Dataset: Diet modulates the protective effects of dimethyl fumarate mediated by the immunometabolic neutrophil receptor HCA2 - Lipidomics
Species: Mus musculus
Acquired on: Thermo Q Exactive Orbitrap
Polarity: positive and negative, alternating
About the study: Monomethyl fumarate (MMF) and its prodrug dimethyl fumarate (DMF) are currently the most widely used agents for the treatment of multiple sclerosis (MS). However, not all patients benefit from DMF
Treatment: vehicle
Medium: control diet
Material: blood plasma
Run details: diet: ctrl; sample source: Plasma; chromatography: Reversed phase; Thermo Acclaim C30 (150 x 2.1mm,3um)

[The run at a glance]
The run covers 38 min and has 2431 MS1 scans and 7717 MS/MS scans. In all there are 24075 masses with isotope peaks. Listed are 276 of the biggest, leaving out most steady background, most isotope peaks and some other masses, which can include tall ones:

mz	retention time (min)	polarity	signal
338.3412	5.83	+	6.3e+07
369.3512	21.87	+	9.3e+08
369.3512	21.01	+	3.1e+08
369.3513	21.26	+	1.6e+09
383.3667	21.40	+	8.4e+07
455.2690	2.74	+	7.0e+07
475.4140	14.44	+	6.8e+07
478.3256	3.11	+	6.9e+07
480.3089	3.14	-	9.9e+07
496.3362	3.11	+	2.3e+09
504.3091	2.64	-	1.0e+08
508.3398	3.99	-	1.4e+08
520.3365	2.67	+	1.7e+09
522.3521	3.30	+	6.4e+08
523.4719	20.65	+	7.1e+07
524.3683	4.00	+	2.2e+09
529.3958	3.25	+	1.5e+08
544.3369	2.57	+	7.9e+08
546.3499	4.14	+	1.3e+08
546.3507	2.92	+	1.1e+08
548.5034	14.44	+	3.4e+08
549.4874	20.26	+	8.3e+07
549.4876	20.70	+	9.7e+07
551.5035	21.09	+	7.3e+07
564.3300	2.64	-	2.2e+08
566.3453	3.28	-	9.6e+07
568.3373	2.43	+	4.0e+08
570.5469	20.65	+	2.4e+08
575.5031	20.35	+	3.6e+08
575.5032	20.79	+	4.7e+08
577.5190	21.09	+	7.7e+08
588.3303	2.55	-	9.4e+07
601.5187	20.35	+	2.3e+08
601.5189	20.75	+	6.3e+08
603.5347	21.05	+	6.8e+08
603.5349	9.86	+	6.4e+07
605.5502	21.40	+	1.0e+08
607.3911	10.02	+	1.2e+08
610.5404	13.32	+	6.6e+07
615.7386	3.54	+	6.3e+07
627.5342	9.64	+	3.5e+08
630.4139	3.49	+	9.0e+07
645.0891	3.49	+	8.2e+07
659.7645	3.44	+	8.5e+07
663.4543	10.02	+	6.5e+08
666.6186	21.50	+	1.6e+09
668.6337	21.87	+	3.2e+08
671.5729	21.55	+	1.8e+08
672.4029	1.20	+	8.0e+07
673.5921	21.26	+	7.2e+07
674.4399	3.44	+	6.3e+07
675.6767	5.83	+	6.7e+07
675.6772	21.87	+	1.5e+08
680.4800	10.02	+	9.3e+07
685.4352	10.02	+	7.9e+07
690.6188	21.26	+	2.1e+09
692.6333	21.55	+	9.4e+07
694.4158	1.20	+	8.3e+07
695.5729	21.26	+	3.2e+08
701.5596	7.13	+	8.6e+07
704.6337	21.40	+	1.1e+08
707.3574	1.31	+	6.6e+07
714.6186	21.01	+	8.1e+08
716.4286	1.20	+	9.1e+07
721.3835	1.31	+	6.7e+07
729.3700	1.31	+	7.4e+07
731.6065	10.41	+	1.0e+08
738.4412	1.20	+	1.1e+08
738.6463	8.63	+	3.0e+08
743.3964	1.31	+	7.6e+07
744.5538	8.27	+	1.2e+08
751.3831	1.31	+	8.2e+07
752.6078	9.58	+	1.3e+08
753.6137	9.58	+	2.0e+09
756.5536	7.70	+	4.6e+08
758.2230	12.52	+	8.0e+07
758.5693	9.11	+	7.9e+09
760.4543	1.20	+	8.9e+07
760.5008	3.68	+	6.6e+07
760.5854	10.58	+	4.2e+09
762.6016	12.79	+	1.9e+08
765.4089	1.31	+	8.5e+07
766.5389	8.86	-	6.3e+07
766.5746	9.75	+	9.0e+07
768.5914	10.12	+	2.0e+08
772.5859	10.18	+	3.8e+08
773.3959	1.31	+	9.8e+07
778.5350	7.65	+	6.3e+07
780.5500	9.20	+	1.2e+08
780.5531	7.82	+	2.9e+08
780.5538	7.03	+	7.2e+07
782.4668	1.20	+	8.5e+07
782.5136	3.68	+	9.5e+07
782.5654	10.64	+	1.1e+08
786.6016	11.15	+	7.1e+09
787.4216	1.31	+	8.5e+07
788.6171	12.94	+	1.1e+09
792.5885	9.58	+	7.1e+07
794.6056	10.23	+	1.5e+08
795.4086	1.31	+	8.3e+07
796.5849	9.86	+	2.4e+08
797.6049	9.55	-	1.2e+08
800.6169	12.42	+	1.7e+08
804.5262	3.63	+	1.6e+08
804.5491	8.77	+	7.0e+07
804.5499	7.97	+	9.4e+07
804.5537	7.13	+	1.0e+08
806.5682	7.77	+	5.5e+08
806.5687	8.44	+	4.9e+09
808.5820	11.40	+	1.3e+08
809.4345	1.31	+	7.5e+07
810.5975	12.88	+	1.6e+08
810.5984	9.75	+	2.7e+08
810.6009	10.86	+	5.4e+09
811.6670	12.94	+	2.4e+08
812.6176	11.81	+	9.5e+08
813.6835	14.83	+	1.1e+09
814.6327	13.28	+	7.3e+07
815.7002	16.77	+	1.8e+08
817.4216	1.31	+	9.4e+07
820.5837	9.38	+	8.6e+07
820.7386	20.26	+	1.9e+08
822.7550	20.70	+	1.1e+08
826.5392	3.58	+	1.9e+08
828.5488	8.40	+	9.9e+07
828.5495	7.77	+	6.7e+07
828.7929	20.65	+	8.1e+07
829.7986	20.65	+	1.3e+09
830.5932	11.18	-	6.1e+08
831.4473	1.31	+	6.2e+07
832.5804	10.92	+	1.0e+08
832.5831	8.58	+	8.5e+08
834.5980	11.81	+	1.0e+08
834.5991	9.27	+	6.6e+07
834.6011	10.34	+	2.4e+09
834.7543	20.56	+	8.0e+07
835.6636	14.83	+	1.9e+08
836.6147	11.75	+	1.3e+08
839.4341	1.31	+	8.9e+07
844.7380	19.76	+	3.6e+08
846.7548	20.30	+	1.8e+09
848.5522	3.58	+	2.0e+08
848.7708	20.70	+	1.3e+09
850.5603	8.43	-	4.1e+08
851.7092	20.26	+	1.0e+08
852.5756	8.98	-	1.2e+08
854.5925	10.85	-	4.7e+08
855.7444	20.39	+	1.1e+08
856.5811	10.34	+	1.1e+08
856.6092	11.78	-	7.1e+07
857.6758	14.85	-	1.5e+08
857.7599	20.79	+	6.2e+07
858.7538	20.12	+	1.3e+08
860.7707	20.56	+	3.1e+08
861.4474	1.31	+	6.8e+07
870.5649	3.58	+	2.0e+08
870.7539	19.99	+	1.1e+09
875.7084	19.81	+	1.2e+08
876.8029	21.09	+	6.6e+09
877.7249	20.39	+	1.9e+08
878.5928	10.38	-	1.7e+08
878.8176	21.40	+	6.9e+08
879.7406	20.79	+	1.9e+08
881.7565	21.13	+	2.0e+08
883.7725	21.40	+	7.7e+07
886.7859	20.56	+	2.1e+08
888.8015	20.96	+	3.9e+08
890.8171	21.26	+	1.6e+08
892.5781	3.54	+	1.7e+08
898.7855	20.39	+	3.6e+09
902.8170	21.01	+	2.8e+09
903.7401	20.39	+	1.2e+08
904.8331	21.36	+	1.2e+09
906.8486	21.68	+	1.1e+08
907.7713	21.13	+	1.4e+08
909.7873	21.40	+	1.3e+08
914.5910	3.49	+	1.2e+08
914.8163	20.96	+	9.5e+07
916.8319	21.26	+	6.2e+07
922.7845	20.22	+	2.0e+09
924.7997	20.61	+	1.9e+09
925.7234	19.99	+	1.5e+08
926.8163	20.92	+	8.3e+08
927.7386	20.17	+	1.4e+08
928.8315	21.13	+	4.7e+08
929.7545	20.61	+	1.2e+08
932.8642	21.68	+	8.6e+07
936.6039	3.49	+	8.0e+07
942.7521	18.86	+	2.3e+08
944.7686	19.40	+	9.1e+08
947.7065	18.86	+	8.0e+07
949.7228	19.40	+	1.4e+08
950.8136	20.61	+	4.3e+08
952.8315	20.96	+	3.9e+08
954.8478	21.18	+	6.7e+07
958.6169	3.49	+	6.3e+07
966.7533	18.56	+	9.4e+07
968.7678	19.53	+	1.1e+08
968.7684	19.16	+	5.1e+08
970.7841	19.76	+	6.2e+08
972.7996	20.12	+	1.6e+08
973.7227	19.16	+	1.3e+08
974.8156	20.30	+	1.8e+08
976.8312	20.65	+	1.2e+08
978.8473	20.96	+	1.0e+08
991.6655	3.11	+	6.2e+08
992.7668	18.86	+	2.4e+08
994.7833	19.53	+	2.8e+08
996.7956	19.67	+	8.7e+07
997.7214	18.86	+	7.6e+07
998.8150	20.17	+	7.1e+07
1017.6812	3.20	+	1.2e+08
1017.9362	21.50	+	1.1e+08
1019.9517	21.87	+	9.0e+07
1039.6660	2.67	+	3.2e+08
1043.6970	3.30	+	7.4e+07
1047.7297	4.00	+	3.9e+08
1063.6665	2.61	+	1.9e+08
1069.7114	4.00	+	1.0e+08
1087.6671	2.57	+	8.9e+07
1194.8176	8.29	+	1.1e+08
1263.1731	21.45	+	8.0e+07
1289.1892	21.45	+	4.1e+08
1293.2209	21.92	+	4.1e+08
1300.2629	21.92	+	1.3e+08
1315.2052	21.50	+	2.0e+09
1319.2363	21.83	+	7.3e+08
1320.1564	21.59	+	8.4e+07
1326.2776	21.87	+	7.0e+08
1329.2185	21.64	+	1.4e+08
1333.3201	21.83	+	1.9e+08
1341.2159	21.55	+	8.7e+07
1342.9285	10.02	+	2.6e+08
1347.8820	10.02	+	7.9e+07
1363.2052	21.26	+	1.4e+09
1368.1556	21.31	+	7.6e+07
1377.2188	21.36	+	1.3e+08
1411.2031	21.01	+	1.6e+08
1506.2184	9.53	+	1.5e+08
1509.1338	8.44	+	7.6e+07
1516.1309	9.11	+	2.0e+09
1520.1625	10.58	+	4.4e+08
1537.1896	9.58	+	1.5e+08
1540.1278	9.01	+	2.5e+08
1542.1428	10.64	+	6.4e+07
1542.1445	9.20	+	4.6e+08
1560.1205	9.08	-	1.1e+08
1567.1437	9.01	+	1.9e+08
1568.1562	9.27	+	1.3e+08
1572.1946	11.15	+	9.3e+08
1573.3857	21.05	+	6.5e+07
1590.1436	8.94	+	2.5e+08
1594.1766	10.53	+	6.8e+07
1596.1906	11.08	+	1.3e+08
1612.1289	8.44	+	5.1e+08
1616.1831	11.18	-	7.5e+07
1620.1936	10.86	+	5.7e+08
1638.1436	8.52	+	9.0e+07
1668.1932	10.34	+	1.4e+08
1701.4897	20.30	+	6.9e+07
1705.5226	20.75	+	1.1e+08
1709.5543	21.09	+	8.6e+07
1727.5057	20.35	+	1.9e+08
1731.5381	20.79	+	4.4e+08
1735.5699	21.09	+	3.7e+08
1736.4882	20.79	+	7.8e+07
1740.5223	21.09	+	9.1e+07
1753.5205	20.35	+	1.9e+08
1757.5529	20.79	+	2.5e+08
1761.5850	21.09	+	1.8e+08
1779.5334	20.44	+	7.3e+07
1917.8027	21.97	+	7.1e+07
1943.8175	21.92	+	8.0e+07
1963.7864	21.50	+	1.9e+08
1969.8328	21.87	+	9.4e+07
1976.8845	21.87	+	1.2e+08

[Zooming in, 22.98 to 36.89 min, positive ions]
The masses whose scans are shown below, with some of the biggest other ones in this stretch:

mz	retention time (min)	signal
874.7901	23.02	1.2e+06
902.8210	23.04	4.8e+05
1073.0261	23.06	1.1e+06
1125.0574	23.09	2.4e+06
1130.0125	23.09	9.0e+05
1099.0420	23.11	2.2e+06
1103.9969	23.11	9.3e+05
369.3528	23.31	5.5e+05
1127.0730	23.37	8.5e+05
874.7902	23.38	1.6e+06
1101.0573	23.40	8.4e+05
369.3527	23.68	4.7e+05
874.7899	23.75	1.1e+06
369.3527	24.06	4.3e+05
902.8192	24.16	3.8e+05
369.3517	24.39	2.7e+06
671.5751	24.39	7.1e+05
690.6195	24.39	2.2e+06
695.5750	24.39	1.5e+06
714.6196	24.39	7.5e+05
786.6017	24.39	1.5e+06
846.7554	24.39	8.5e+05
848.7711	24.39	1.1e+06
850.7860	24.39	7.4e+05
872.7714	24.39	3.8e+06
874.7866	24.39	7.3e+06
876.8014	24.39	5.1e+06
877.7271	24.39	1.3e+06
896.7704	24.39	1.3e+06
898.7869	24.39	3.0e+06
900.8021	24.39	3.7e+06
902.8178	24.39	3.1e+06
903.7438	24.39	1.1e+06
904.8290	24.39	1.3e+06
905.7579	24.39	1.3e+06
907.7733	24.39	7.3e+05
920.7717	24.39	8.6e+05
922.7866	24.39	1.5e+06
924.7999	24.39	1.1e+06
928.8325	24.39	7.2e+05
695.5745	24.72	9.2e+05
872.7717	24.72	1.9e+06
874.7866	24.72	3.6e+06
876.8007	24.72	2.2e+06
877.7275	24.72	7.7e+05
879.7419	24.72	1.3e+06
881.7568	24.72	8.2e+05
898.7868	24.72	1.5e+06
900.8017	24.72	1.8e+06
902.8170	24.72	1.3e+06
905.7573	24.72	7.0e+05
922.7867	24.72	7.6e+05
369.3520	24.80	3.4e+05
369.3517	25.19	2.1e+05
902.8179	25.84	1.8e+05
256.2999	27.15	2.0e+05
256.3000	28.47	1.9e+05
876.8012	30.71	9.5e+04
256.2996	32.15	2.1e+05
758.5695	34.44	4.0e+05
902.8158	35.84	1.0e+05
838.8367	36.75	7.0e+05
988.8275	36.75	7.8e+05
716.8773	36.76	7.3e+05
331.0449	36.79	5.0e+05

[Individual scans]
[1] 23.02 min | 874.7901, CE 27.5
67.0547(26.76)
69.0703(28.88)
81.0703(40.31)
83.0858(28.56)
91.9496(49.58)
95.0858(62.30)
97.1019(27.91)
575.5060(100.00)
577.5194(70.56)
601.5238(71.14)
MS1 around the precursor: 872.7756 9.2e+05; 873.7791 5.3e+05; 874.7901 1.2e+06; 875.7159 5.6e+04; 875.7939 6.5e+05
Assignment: Lipid: TG 52:3 (C55H100O6, [M+NH4]+).
Peak assignments: 601.5238: C39H69O4+ | 577.5194: C37H69O4+ | 575.5060: C37H67O4+ | 97.1019: C7H13+ | 95.0858: C7H11+ | 83.0858: C6H11+ | 81.0703: C6H9+ | 69.0703: C5H9+ | 67.0547: C5H7+

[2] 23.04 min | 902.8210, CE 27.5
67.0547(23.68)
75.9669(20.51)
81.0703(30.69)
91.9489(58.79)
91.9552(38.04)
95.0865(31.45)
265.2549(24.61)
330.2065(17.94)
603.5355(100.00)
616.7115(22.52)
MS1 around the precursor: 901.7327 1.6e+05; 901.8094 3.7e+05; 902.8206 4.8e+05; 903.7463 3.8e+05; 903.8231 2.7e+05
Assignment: Lipid: TG 54:3 (C57H104O6, [M+NH4]+).
Peak assignments: 603.5355: C39H71O4+ | 330.2065: C20H28NO3+ | 265.2549: C18H33O+ | 95.0865: C7H11+ | 81.0703: C6H9+ | 67.0547: C5H7+

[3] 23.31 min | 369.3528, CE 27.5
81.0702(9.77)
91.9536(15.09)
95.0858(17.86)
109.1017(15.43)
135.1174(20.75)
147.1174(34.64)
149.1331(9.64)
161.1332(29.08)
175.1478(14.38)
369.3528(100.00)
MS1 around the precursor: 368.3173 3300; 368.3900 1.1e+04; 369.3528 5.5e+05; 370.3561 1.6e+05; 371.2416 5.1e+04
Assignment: Ion formula C27H45+; adduct and structure open. Estimated probability 1.00. Class: Steroids and steroid derivatives.
Peak assignments: 369.3528: C27H45+ precursor | 175.1478: C13H19+ | 161.1332: C12H17+ | 149.1331: C11H17+ | 147.1174: C11H15+ | 135.1174: C10H15+ | 109.1017: C8H13+ | 95.0858: C7H11+ | 81.0702: C6H9+

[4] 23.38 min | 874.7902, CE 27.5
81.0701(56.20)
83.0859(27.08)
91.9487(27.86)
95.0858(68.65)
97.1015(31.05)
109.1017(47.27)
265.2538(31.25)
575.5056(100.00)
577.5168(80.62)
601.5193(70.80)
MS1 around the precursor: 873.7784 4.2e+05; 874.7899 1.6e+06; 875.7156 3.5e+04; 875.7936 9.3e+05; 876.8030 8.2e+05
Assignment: Level 3: TG 52:3 | C55H100O6 | [M+NH4]+. Only the total of carbons and double bonds is known.
Peak assignments: 601.5193: C39H69O4+ | 577.5168: C37H69O4+ | 575.5056: C37H67O4+ | 265.2538: C18H33O+ | 109.1017: C8H13+ | 97.1015: C7H13+ | 95.0858: C7H11+ | 83.0859: C6H11+ | 81.0701: C6H9+

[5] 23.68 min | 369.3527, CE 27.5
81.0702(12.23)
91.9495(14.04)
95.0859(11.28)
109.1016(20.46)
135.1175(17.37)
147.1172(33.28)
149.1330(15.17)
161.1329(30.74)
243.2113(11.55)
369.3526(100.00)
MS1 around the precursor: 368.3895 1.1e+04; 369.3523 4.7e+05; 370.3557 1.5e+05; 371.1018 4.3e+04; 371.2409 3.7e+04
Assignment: Ion formula C27H45+; adduct and structure open. Estimated probability 1.00.
Peak assignments: 369.3526: C27H45+ precursor | 243.2113: C18H27+ | 161.1329: C12H17+ | 149.1330: C11H17+ | 147.1172: C11H15+ | 135.1175: C10H15+ | 109.1016: C8H13+ | 95.0859: C7H11+ | 81.0702: C6H9+

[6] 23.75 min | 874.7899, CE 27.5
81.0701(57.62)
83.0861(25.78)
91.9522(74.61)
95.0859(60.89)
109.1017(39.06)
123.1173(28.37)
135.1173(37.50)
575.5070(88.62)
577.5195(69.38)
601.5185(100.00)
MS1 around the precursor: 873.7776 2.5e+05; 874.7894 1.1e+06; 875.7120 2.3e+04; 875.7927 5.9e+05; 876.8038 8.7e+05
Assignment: Lipid: TG 52:3 (C55H100O6, [M+NH4]+). Only the total of carbons and double bonds is known.
Peak assignments: 601.5185: C39H69O4+ | 577.5195: C37H69O4+ | 575.5070: C37H67O4+ | 135.1173: C10H15+ | 123.1173: C9H15+ | 109.1017: C8H13+ | 95.0859: C7H11+ | 83.0861: C6H11+ | 81.0701: C6H9+

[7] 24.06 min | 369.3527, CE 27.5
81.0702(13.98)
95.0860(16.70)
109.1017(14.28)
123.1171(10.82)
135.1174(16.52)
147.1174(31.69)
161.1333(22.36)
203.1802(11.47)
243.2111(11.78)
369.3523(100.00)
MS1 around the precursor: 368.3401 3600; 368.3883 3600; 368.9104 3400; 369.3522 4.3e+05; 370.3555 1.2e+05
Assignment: Ion formula C27H45+; adduct and structure open. Estimated probability 1.00.
Peak assignments: 369.3523: C27H45+ precursor | 243.2111: C18H27+ | 203.1802: C15H23+ | 161.1333: C12H17+ | 147.1174: C11H15+ | 135.1174: C10H15+ | 123.1171: C9H15+ | 109.1017: C8H13+ | 95.0860: C7H11+ | 81.0702: C6H9+

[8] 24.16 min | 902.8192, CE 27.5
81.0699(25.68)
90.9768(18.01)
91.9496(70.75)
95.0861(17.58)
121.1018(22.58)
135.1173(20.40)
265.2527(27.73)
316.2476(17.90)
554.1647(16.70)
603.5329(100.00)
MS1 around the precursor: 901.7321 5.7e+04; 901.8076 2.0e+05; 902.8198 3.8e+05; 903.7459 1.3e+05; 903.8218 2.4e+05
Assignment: [M+NH4]+ of TG 54:3, C57H104O6 (rule-based lipid annotation). Sum composition; the individual chains are not resolved.
Peak assignments: 603.5329: C39H71O4+ | 316.2476: C17H34NO4+ | 265.2527: C18H33O+ | 135.1173: C10H15+ | 121.1018: C9H13+ | 95.0861: C7H11+ | 81.0699: C6H9+

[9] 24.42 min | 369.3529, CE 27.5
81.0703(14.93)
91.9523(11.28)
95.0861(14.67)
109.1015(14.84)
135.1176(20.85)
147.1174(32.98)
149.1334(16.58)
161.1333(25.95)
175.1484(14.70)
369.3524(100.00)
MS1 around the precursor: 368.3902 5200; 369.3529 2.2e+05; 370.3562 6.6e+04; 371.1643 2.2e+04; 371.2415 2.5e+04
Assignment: Ion formula C27H45+; adduct and structure open. Estimated probability 1.00.
Peak assignments: 369.3524: C27H45+ precursor | 175.1484: C13H19+ | 161.1333: C12H17+ | 149.1334: C11H17+ | 147.1174: C11H15+ | 135.1176: C10H15+ | 109.1015: C8H13+ | 95.0861: C7H11+ | 81.0703: C6H9+

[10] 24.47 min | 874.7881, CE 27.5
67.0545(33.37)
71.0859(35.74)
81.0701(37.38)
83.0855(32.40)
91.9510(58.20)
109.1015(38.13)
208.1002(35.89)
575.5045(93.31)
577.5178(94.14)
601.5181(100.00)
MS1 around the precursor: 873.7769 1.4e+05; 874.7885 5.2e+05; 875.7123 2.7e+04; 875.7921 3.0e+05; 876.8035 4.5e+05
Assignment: Lipid: TG 52:3 (C55H100O6, [M+NH4]+). Only the total of carbons and double bonds is known.
Peak assignments: 601.5181: C39H69O4+ | 577.5178: C37H69O4+ | 575.5045: C37H67O4+ | 109.1015: C8H13+ | 83.0855: C6H11+ | 81.0701: C6H9+ | 71.0859: C5H11+ | 67.0545: C5H7+

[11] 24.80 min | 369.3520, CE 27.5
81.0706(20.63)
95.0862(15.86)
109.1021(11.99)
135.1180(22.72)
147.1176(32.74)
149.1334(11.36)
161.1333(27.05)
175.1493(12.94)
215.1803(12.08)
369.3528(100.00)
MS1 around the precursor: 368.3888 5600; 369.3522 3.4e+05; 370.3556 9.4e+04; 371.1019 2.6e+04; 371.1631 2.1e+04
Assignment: Ion formula C27H45+; adduct and structure open. Estimated probability 1.00. Class: Steroids and steroid derivatives.
Peak assignments: 369.3528: C27H45+ precursor | 215.1803: C16H23+ | 175.1493: C13H19+ | 161.1333: C12H17+ | 149.1334: C11H17+ | 147.1176: C11H15+ | 135.1180: C10H15+ | 109.1021: C8H13+ | 95.0862: C7H11+ | 81.0706: C6H9+

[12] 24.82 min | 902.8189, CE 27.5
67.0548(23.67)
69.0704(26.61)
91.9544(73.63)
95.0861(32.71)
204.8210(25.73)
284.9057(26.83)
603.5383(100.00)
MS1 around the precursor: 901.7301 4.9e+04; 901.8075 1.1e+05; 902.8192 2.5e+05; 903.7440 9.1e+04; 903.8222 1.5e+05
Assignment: Level 3: TG 54:3 | C57H104O6 | [M+NH4]+. Sum composition; the individual chains are not resolved.
Peak assignments: 603.5383: C39H71O4+ | 95.0861: C7H11+ | 69.0704: C5H9+ | 67.0548: C5H7+

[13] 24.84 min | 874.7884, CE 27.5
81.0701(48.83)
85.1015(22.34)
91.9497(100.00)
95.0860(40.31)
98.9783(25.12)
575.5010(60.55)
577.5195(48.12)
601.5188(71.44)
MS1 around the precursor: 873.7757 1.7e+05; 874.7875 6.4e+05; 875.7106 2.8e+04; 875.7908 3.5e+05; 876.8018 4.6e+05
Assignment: triacylglycerol; TG 52:3; C55H100O6; [M+NH4]+. Sum composition; the individual chains are not resolved.
Peak assignments: 601.5188: C39H69O4+ | 577.5195: C37H69O4+ | 575.5010: C37H67O4+ | 95.0860: C7H11+ | 85.1015: C6H13+ | 81.0701: C6H9+

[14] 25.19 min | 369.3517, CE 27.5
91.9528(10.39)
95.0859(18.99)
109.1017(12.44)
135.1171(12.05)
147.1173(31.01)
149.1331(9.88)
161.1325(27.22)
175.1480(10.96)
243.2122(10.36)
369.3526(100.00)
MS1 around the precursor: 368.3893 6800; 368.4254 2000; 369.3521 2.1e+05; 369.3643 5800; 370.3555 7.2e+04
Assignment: Ion formula C27H45+; adduct and structure open. Estimated probability 1.00.
Peak assignments: 369.3526: C27H45+ precursor | 243.2122: C18H27+ | 175.1480: C13H19+ | 161.1325: C12H17+ | 149.1331: C11H17+ | 147.1173: C11H15+ | 135.1171: C10H15+ | 109.1017: C8H13+ | 95.0859: C7H11+

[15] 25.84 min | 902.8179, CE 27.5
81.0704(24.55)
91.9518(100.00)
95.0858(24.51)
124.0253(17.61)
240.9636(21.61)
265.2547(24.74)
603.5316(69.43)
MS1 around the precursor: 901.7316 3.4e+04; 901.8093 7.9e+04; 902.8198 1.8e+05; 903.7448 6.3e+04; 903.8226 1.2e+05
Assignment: triacylglycerol; TG 54:3; C57H104O6; [M+NH4]+.
Peak assignments: 603.5316: C39H71O4+ | 265.2547: C18H33O+ | 124.0253: C2H6NO5+ | 95.0858: C7H11+ | 81.0704: C6H9+

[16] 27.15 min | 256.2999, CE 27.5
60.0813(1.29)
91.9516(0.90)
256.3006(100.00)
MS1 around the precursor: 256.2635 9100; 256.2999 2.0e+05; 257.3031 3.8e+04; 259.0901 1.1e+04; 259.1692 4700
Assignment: [M]+ of C17H38N: Trimethyltetradecylammonium, CCCCCCCCCCCCCC[N+](C)(C)C, or an isomer much like it. Estimated probability 0.92.
Peak assignments: 256.3006: C17H38N+ precursor | 60.0813: C3H10N+

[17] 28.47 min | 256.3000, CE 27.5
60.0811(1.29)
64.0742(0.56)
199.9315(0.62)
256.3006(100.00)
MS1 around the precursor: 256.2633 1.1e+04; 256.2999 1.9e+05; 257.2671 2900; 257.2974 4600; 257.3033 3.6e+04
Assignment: Ion formula C17H38N+; adduct and structure open. Estimated probability 0.93.
Peak assignments: 256.3006: C17H38N+ precursor | 60.0811: C3H10N+

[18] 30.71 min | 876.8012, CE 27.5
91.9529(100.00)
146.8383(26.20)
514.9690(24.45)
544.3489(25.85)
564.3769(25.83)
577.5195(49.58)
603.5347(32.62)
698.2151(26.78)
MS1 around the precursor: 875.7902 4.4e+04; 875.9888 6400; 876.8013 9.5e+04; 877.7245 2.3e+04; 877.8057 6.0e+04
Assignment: Level 3: TG 52:2 | C55H102O6 | [M+NH4]+.
Peak assignments: 603.5347: C39H71O4+ | 577.5195: C37H69O4+

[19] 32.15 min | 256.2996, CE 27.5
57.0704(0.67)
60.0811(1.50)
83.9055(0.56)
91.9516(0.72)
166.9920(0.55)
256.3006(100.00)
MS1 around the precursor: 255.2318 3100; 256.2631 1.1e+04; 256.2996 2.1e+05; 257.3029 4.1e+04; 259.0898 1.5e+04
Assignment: Ion formula C17H38N+; adduct and structure open. Estimated probability 1.00.
Candidates for C17H38N [M]+, with the chance of each: Trimethyltetradecylammonium, CCCCCCCCCCCCCC[N+](C)(C)C (41%) | not listed (59%)
Peak assignments: 256.3006: C17H38N+ precursor | 60.0811: C3H10N+ | 57.0704: C4H9+

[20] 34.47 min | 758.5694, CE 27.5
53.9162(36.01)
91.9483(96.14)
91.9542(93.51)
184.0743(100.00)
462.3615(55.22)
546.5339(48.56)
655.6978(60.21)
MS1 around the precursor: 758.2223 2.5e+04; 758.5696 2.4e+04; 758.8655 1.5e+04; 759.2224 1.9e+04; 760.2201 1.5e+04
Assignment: Likely formula C42H80NO8P ([M+H]+, ion C42H81NO8P+). Much of the strong signal is not assigned to this ion. The spectrum may be mixed.

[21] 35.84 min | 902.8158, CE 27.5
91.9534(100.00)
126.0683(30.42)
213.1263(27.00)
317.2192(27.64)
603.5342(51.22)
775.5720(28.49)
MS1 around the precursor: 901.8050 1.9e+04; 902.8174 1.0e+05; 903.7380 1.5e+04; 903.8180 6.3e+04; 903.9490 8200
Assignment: Ion formula probably C57H108NO6+. Estimated probability 0.82.
Peak assignments: 603.5342: C39H71O4+ | 213.1263: C15H17O+

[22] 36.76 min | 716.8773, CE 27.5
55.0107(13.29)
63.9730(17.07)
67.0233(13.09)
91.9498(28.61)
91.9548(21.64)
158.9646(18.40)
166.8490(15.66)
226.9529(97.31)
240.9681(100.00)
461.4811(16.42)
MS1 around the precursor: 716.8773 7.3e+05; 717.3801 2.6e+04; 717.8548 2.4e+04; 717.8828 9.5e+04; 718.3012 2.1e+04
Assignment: Probably not a sample metabolite as such: salt cluster ion, C11H12O20Na11+. Estimated probability 0.66.

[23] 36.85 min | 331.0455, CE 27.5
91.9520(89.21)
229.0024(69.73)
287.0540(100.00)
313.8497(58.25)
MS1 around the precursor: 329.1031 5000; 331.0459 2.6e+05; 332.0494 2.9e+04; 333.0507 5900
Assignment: Ion formula probably C16H11O8+. This scan alone may not settle the call. Much of the strong signal is not assigned to this ion.

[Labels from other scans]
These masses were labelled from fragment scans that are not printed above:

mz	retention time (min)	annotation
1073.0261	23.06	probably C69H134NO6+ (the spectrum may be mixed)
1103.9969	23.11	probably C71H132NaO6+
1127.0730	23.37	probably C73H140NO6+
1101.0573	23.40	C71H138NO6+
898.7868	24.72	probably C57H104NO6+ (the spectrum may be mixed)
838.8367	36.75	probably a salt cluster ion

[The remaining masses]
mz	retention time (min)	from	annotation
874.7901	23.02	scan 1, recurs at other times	TG 52:3, C55H100O6 [M+NH4]+ (perhaps background, or a peak's tail)
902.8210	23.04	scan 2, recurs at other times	TG 54:3, C57H104O6 [M+NH4]+ (perhaps background, or a peak's tail)
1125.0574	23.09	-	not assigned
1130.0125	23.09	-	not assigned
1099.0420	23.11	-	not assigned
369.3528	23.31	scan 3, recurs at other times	C27H45+ (perhaps background, or a peak's tail)
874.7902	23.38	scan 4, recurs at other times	TG 52:3, C55H100O6 [M+NH4]+ (perhaps background, or a peak's tail)
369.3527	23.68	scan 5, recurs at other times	C27H45+ (perhaps background, or a peak's tail)
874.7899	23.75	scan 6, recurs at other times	TG 52:3, C55H100O6 [M+NH4]+ (perhaps background, or a peak's tail)
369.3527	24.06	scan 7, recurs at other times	C27H45+ (perhaps background, or a peak's tail)
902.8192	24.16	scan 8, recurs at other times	TG 54:3, C57H104O6 [M+NH4]+ (perhaps background, or a peak's tail)
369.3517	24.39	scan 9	C27H45+
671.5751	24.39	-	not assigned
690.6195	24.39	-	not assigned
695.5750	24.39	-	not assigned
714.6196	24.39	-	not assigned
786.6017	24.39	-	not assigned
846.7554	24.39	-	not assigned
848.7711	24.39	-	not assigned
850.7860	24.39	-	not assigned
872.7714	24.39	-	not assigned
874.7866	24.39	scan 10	TG 52:3, C55H100O6 [M+NH4]+
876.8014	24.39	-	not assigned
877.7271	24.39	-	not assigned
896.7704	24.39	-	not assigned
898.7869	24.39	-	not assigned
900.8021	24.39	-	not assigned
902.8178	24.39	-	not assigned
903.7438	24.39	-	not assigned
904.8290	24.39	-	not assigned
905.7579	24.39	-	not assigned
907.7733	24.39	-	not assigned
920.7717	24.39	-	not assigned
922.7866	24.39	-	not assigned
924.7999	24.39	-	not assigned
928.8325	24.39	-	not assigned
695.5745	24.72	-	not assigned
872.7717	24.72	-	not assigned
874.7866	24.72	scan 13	TG 52:3, C55H100O6 [M+NH4]+
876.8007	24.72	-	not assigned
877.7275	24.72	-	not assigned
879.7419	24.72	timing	probably [M+Na]+ of the molecule that gives 874.7866 (TG 52:3)
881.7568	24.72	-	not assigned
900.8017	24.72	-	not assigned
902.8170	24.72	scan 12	TG 54:3, C57H104O6 [M+NH4]+
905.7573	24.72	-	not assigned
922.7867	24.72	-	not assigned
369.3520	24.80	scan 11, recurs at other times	C27H45+ (perhaps background, or a peak's tail)
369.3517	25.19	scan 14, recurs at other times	C27H45+ (perhaps background, or a peak's tail)
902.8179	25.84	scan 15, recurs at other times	TG 54:3, C57H104O6 [M+NH4]+ (perhaps background, or a peak's tail)
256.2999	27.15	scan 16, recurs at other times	Trimethyltetradecylammonium or an isomer, C17H38N [M]+, usually a lab contaminant (perhaps background, or a peak's tail)
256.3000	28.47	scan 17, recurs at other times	C17H38N+ (perhaps background, or a peak's tail)
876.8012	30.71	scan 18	TG 52:2, C55H102O6 [M+NH4]+
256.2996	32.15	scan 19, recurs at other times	C17H38N+ (perhaps background, or a peak's tail)
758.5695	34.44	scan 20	probably C42H80NO8P [M+H]+ (the spectrum may be mixed)
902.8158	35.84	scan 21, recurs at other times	tentatively C57H108NO6+ (perhaps background, or a peak's tail)
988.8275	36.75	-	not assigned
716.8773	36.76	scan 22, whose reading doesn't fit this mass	not assigned
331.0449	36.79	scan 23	tentatively C16H11O8+ (the spectrum may be mixed)

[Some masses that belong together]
- At 24.72 min, 2 masses probably come from one molecule, TG 52:3 (C55H100O6): 874.7866 [M+NH4]+ and 879.7419 [M+Na]+.